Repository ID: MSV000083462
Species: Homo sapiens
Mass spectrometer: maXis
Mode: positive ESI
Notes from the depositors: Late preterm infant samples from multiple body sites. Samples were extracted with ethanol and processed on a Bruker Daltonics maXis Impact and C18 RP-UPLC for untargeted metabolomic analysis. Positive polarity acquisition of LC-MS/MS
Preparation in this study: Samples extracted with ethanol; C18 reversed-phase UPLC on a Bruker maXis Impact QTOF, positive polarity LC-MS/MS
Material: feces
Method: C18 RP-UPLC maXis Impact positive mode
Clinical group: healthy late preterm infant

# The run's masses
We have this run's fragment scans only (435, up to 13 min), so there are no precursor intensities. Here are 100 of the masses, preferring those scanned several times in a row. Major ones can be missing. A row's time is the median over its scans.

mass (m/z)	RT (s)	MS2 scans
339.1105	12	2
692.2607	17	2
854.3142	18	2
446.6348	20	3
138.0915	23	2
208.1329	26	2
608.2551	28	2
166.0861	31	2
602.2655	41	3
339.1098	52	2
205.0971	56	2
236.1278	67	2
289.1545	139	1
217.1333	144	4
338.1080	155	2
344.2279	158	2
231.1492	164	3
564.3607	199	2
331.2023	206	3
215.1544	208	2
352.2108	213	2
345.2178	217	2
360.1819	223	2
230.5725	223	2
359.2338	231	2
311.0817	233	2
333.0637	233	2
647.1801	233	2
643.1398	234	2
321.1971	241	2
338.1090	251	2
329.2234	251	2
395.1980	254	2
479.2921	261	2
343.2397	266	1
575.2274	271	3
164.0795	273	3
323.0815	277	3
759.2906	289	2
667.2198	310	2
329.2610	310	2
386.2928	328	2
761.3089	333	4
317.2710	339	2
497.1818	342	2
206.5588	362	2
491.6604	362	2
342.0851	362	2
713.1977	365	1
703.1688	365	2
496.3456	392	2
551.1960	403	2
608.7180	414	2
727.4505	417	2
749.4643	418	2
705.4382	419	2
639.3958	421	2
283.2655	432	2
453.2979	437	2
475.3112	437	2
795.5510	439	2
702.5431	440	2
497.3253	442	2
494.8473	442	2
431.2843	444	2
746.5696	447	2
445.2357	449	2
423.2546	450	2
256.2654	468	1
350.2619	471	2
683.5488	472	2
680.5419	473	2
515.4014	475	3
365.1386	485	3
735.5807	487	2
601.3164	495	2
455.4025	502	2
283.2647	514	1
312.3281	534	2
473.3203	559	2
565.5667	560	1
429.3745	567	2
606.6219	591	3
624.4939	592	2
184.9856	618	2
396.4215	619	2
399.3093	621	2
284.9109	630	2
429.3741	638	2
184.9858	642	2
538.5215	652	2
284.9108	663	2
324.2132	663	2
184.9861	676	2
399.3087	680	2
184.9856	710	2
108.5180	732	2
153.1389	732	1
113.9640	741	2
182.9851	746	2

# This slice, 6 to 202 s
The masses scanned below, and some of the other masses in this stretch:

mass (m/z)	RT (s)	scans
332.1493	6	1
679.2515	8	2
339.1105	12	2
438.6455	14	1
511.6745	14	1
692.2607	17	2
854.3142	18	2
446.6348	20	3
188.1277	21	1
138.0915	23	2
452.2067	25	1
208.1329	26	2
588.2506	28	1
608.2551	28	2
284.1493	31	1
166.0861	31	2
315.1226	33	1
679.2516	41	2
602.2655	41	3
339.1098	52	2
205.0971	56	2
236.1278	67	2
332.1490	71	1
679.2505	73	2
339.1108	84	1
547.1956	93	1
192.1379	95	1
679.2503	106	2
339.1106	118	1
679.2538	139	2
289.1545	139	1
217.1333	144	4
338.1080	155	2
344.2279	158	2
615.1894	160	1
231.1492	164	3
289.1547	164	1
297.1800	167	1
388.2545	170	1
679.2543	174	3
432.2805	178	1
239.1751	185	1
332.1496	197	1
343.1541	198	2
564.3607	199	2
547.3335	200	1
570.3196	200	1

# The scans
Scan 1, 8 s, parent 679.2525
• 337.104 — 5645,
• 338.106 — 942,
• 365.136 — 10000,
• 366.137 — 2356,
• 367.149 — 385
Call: Candidate ion formulas, none certain: C40H39O10+ 0.16. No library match.

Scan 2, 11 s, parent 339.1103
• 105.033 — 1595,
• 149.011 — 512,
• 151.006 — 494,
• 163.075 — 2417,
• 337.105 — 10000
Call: [M+Na]+ of C18H18O5; best candidate, uncertain: Diethylene glycol dibenzoate, O=C(OCCOCCOC(=O)c1ccccc1)c1ccccc1. What was isolated is the M+2 isotope of that ion. (p = 0.68)

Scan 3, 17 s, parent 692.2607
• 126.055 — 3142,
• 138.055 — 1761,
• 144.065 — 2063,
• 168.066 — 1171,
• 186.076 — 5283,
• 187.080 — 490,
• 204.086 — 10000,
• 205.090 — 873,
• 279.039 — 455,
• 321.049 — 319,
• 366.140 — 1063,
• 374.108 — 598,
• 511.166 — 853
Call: Tentatively alpha-Galp-(1->4)-[alpha-Fucp-(1->2)]-Galp-(1->4)-GlcpNAc, CC(=O)NC1C(O)OC(CO)C(OC2OC(CO)C(OC3OC(CO)C(O)C(O)C3O)C(O)C2OC2OC(C)C(O)C(O)C2O)C1O or a related isomer (C26H45NO20, [M+H]+). (p = 0.52).
Assigned peaks: m/z 511.166 C20H31O15+; m/z 366.140 C14H24NO10+; m/z 204.086 C8H14NO5+; m/z 186.076 C8H12NO4+; m/z 168.066 C8H10NO3+; m/z 144.065 C6H10NO3+; m/z 138.055 C7H8NO2+; m/z 126.055 C6H8NO2+

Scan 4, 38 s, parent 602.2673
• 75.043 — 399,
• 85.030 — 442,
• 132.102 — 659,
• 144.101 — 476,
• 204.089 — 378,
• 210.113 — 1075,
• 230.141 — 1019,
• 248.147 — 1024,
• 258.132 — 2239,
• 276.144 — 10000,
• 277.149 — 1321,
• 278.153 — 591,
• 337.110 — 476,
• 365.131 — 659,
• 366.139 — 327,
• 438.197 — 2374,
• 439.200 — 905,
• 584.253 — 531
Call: C24H44NO16+; most likely C24H43NO16 as [M+H]+. No structure assigned. (p = 0.78).
Assigned peaks: m/z 584.253 C24H42NO15+ loss of H2O; m/z 438.197 C18H32NO11+; m/z 365.131 C11H25O13+; m/z 337.110 C13H21O10+; m/z 276.144 C12H22NO6+; m/z 258.132 C12H20NO5+; m/z 248.147 C18H18N+; m/z 230.141 C11H20NO4+; m/z 210.113 C11H16NO3+; m/z 144.101 C7H14NO2+; m/z 132.102 C6H14NO2+; m/z 85.030 C4H5O2+

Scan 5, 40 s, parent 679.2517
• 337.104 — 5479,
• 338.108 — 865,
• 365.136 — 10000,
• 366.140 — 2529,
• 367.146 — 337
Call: Candidate ion formulas, none certain: C40H39O10+ 0.12. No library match.

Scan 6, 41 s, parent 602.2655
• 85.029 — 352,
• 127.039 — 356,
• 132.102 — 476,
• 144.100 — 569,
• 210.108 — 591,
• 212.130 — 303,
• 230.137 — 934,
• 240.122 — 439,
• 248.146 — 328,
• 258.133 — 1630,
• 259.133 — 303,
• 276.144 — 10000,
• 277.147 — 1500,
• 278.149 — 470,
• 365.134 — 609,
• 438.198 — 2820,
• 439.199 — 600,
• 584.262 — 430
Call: C24H44NO16+; most likely C24H43NO16 as [M+H]+. No structure assigned. (p = 0.97).
Assigned peaks: m/z 584.262 C24H42NO15+ loss of H2O; m/z 438.198 C18H32NO11+; m/z 276.144 C12H22NO6+; m/z 258.133 C12H20NO5+; m/z 240.122 C12H18NO4+; m/z 230.137 C11H20NO4+; m/z 132.102 C6H14NO2+

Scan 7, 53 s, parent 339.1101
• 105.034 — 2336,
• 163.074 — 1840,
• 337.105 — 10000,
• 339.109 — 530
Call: Likely Diethylene glycol dibenzoate, O=C(OCCOCCOC(=O)c1ccccc1)c1ccccc1 (C18H18O5, [M+Na]+). What was isolated is the M+2 isotope of that ion. (p = 0.74)

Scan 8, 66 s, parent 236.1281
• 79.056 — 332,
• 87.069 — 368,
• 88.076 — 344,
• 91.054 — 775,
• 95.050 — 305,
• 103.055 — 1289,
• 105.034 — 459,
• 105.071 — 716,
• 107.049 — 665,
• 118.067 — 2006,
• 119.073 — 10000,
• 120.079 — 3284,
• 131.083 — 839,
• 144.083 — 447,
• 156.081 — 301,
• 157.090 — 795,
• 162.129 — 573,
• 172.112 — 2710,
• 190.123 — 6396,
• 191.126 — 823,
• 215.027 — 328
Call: C13H18NO3+; most likely C13H17NO3 as [M+H]+. No structure assigned. (p = 0.95).
Assigned peaks: m/z 190.123 C12H16NO+ loss of CH2O2; m/z 172.112 C12H14N+ loss of CH2O2 + H2O; m/z 162.129 C11H16N+ loss of C2H2O3; m/z 144.083 C10H10N+ loss of C3H8O3; m/z 118.067 C8H8N+; m/z 107.049 C7H7O+; m/z 105.071 C8H9+; m/z 105.034 C7H5O+; m/z 103.055 C8H7+; m/z 91.054 C7H7+
Ranked candidates for C13H17NO3 [M+H]+: CC(=O)C(C)NC(Cc1ccccc1)C(=O)O (in silico) 0.19; something else 0.81

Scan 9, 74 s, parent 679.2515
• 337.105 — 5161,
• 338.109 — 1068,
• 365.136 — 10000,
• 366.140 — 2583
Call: Candidate ion formulas, none certain: C40H39O10+ 0.19. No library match.

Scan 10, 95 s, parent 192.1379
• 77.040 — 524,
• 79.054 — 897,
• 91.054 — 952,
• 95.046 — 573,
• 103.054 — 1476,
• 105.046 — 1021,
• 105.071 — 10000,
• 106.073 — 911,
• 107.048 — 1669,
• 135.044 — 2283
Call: Composition C12H18NO+; not identified further. (p = 1.00).
Assigned peaks: m/z 107.048 C7H7O+ loss of C5H11N; m/z 105.071 C8H9+ loss of C4H9NO; m/z 103.054 C8H7+ loss of C4H11NO; m/z 91.054 C7H7+; m/z 79.054 C6H7+; m/z 77.040 C6H5+

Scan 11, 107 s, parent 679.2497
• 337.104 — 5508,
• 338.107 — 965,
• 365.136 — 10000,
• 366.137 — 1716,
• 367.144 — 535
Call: Candidate ion formulas, none certain: C29H43O18+ 0.12. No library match.

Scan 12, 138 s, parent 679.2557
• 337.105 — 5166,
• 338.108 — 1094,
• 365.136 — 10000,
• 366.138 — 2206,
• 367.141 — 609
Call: Candidate ion formulas, none certain: C33H43O15+ 0.17; C40H39O10+ 0.11. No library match.

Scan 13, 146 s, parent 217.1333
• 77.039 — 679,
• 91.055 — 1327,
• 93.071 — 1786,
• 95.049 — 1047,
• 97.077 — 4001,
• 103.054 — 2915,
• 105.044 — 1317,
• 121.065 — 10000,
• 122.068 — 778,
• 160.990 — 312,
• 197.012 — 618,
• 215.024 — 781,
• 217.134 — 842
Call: Composition C13H17N2O+; not identified further. (p = 0.99).
Assigned peaks: m/z 217.134 precursor; m/z 121.065 C8H9O+ loss of C5H8N2; m/z 105.044 C6H5N2+; m/z 103.054 C8H7+; m/z 97.077 C5H9N2+; m/z 95.049 C6H7O+; m/z 93.071 C7H9+; m/z 91.055 C7H7+; m/z 77.039 C6H5+

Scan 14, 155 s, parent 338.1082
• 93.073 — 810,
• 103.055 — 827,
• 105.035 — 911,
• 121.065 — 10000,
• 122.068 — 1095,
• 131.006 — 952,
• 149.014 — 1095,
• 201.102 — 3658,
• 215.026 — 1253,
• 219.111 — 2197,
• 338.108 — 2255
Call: [M+Na]+ of C18H18O5; best candidate, uncertain: Diethylene glycol dibenzoate, O=C(OCCOCCOC(=O)c1ccccc1)c1ccccc1. What was isolated is the M+1 isotope of that ion. (p = 0.53)

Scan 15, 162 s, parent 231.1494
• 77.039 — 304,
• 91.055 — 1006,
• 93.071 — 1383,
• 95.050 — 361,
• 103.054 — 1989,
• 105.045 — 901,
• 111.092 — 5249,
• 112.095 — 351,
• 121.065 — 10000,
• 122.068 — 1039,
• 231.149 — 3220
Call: Composition C14H19N2O+; not identified further. This scan alone may not settle the call. (p = 0.97).
Assigned peaks: m/z 231.149 precursor; m/z 121.065 C8H9O+; m/z 111.092 C6H11N2+; m/z 105.045 C6H5N2+; m/z 103.054 C8H7+; m/z 93.071 C7H9+; m/z 91.055 C7H7+

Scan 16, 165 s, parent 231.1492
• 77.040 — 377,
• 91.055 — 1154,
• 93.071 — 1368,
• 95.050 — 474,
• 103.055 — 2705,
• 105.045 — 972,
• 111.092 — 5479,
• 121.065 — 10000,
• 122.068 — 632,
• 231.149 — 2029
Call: Composition C14H19N2O+; not identified further. This scan alone may not settle the call. (p = 0.97).
Assigned peaks: m/z 231.149 precursor; m/z 121.065 C8H9O+; m/z 111.092 C6H11N2+; m/z 105.045 C6H5N2+; m/z 103.055 C8H7+; m/z 95.050 C6H7O+; m/z 93.071 C7H9+; m/z 91.055 C7H7+

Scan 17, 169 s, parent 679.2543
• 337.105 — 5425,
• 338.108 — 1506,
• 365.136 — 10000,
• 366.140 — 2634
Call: Candidate ion formulas, none certain: C40H39O10+ 0.14. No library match.

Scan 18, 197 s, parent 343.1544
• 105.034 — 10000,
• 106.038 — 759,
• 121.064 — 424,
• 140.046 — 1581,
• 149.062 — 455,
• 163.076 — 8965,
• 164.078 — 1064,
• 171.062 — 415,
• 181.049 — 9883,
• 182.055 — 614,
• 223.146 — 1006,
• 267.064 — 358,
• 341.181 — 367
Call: Ion formula probably C20H23O5+. (p = 0.70).
Assigned peaks: m/z 181.049 C9H9O4+; m/z 163.076 C10H11O2+; m/z 149.062 C9H9O2+; m/z 121.064 C8H9O+; m/z 105.034 C7H5O+
Ranked candidates for C20H22O5 [M+H]+: Di(propylene glycol) dibenzoate, CC(COCC(C)OC(=O)c1ccccc1)OC(=O)c1ccccc1 0.13; 2-(2-benzoyloxypropoxy)propyl benzoate, CC(COC(=O)c1ccccc1)OCC(C)OC(=O)c1ccccc1 0.07; something else 0.80

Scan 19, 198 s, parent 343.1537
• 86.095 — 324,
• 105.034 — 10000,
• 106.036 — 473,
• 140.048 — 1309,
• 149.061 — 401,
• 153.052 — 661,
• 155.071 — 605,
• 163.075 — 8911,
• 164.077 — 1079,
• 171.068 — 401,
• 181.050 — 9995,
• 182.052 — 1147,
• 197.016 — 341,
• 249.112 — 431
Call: Tentatively Di(propylene glycol) dibenzoate, CC(COCC(C)OC(=O)c1ccccc1)OC(=O)c1ccccc1 or a related isomer (C20H22O5, [M+H]+). (p = 0.66).
Assigned peaks: m/z 249.112 C14H17O4+ loss of C6H6O; m/z 181.050 C9H9O4+; m/z 163.075 C10H11O2+; m/z 155.071 C8H11O3+; m/z 149.061 C9H9O2+; m/z 105.034 C7H5O+
Ranked candidates for C20H22O5 [M+H]+: Di(propylene glycol) dibenzoate, CC(COCC(C)OC(=O)c1ccccc1)OC(=O)c1ccccc1 0.31; 2-(2-benzoyloxypropoxy)propyl benzoate, CC(COC(=O)c1ccccc1)OCC(C)OC(=O)c1ccccc1 0.18; 3-(3-benzoyloxypropoxy)propyl benzoate, O=C(OCCCOCCCOC(=O)c1ccccc1)c1ccccc1 0.08; 3-(2-benzoyloxypropoxy)propyl benzoate, CC(COCCCOC(=O)c1ccccc1)OC(=O)c1ccccc1 0.03; something else 0.40

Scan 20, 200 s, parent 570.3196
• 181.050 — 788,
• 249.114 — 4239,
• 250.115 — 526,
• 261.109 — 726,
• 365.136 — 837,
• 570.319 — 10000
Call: Candidate ion formulas, none certain: C29H49NO8P+ 0.13. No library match.

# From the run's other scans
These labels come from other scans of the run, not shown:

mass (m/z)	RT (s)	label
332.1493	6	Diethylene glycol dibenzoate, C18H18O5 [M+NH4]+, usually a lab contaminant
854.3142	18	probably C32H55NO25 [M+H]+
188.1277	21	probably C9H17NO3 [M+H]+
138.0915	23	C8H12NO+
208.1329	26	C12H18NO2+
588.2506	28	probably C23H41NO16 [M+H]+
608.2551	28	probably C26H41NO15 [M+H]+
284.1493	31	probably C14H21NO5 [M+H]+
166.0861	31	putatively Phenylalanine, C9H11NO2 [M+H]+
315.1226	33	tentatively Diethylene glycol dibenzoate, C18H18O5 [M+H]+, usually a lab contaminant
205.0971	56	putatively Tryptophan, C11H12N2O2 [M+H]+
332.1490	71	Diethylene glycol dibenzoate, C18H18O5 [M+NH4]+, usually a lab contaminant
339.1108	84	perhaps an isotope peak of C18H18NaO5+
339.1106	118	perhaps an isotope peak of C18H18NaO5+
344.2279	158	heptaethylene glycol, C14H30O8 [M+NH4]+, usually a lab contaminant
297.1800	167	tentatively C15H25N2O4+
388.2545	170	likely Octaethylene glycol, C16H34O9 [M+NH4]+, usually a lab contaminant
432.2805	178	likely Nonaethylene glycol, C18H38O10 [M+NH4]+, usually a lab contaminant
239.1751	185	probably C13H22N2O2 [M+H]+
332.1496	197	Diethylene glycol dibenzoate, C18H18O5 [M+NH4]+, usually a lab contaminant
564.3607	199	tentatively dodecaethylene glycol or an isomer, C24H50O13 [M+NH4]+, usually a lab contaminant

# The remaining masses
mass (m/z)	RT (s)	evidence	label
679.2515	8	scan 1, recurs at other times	unknown (perhaps background, or a peak's tail)
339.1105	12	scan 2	perhaps an isotope peak of C18H18NaO5+
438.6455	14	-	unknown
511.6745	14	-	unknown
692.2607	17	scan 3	tentatively alpha-Galp-(1->4)-[alpha-Fucp-(1->2)]-Galp-(1->4)-GlcpNAc or an isomer, C26H45NO20 [M+H]+
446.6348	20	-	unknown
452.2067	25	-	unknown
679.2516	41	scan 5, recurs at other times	unknown (perhaps background, or a peak's tail)
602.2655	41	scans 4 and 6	probably C24H43NO16 [M+H]+
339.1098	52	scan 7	perhaps an isotope peak of C18H18NaO5+
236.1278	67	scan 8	probably C13H17NO3 [M+H]+
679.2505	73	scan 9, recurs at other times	unknown (perhaps background, or a peak's tail)
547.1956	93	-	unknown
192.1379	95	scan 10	C12H18NO+
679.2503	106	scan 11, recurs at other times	unknown (perhaps background, or a peak's tail)
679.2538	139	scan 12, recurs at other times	unknown (perhaps background, or a peak's tail)
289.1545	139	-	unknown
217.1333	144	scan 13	C13H17N2O+
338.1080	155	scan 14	perhaps an isotope peak of C18H18NaO5+
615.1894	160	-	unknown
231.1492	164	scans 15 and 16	probably C14H19N2O+
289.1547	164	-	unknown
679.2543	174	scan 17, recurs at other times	unknown (perhaps background, or a peak's tail)
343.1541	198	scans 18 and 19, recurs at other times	tentatively Di(propylene glycol) dibenzoate or an isomer, C20H22O5 [M+H]+, usually a lab contaminant (perhaps background, or a peak's tail)
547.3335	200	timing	probably [M+H]+ of the molecule that gives 564.3607 (tentatively dodecaethylene glycol or an isomer), usually a lab contaminant
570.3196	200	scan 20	unknown

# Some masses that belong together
- At 199 s, 2 masses probably come from one molecule, tentatively dodecaethylene glycol or an isomer (C24H50O13), usually a lab contaminant: 564.3607 [M+NH4]+ and 547.3335 [M+H]+.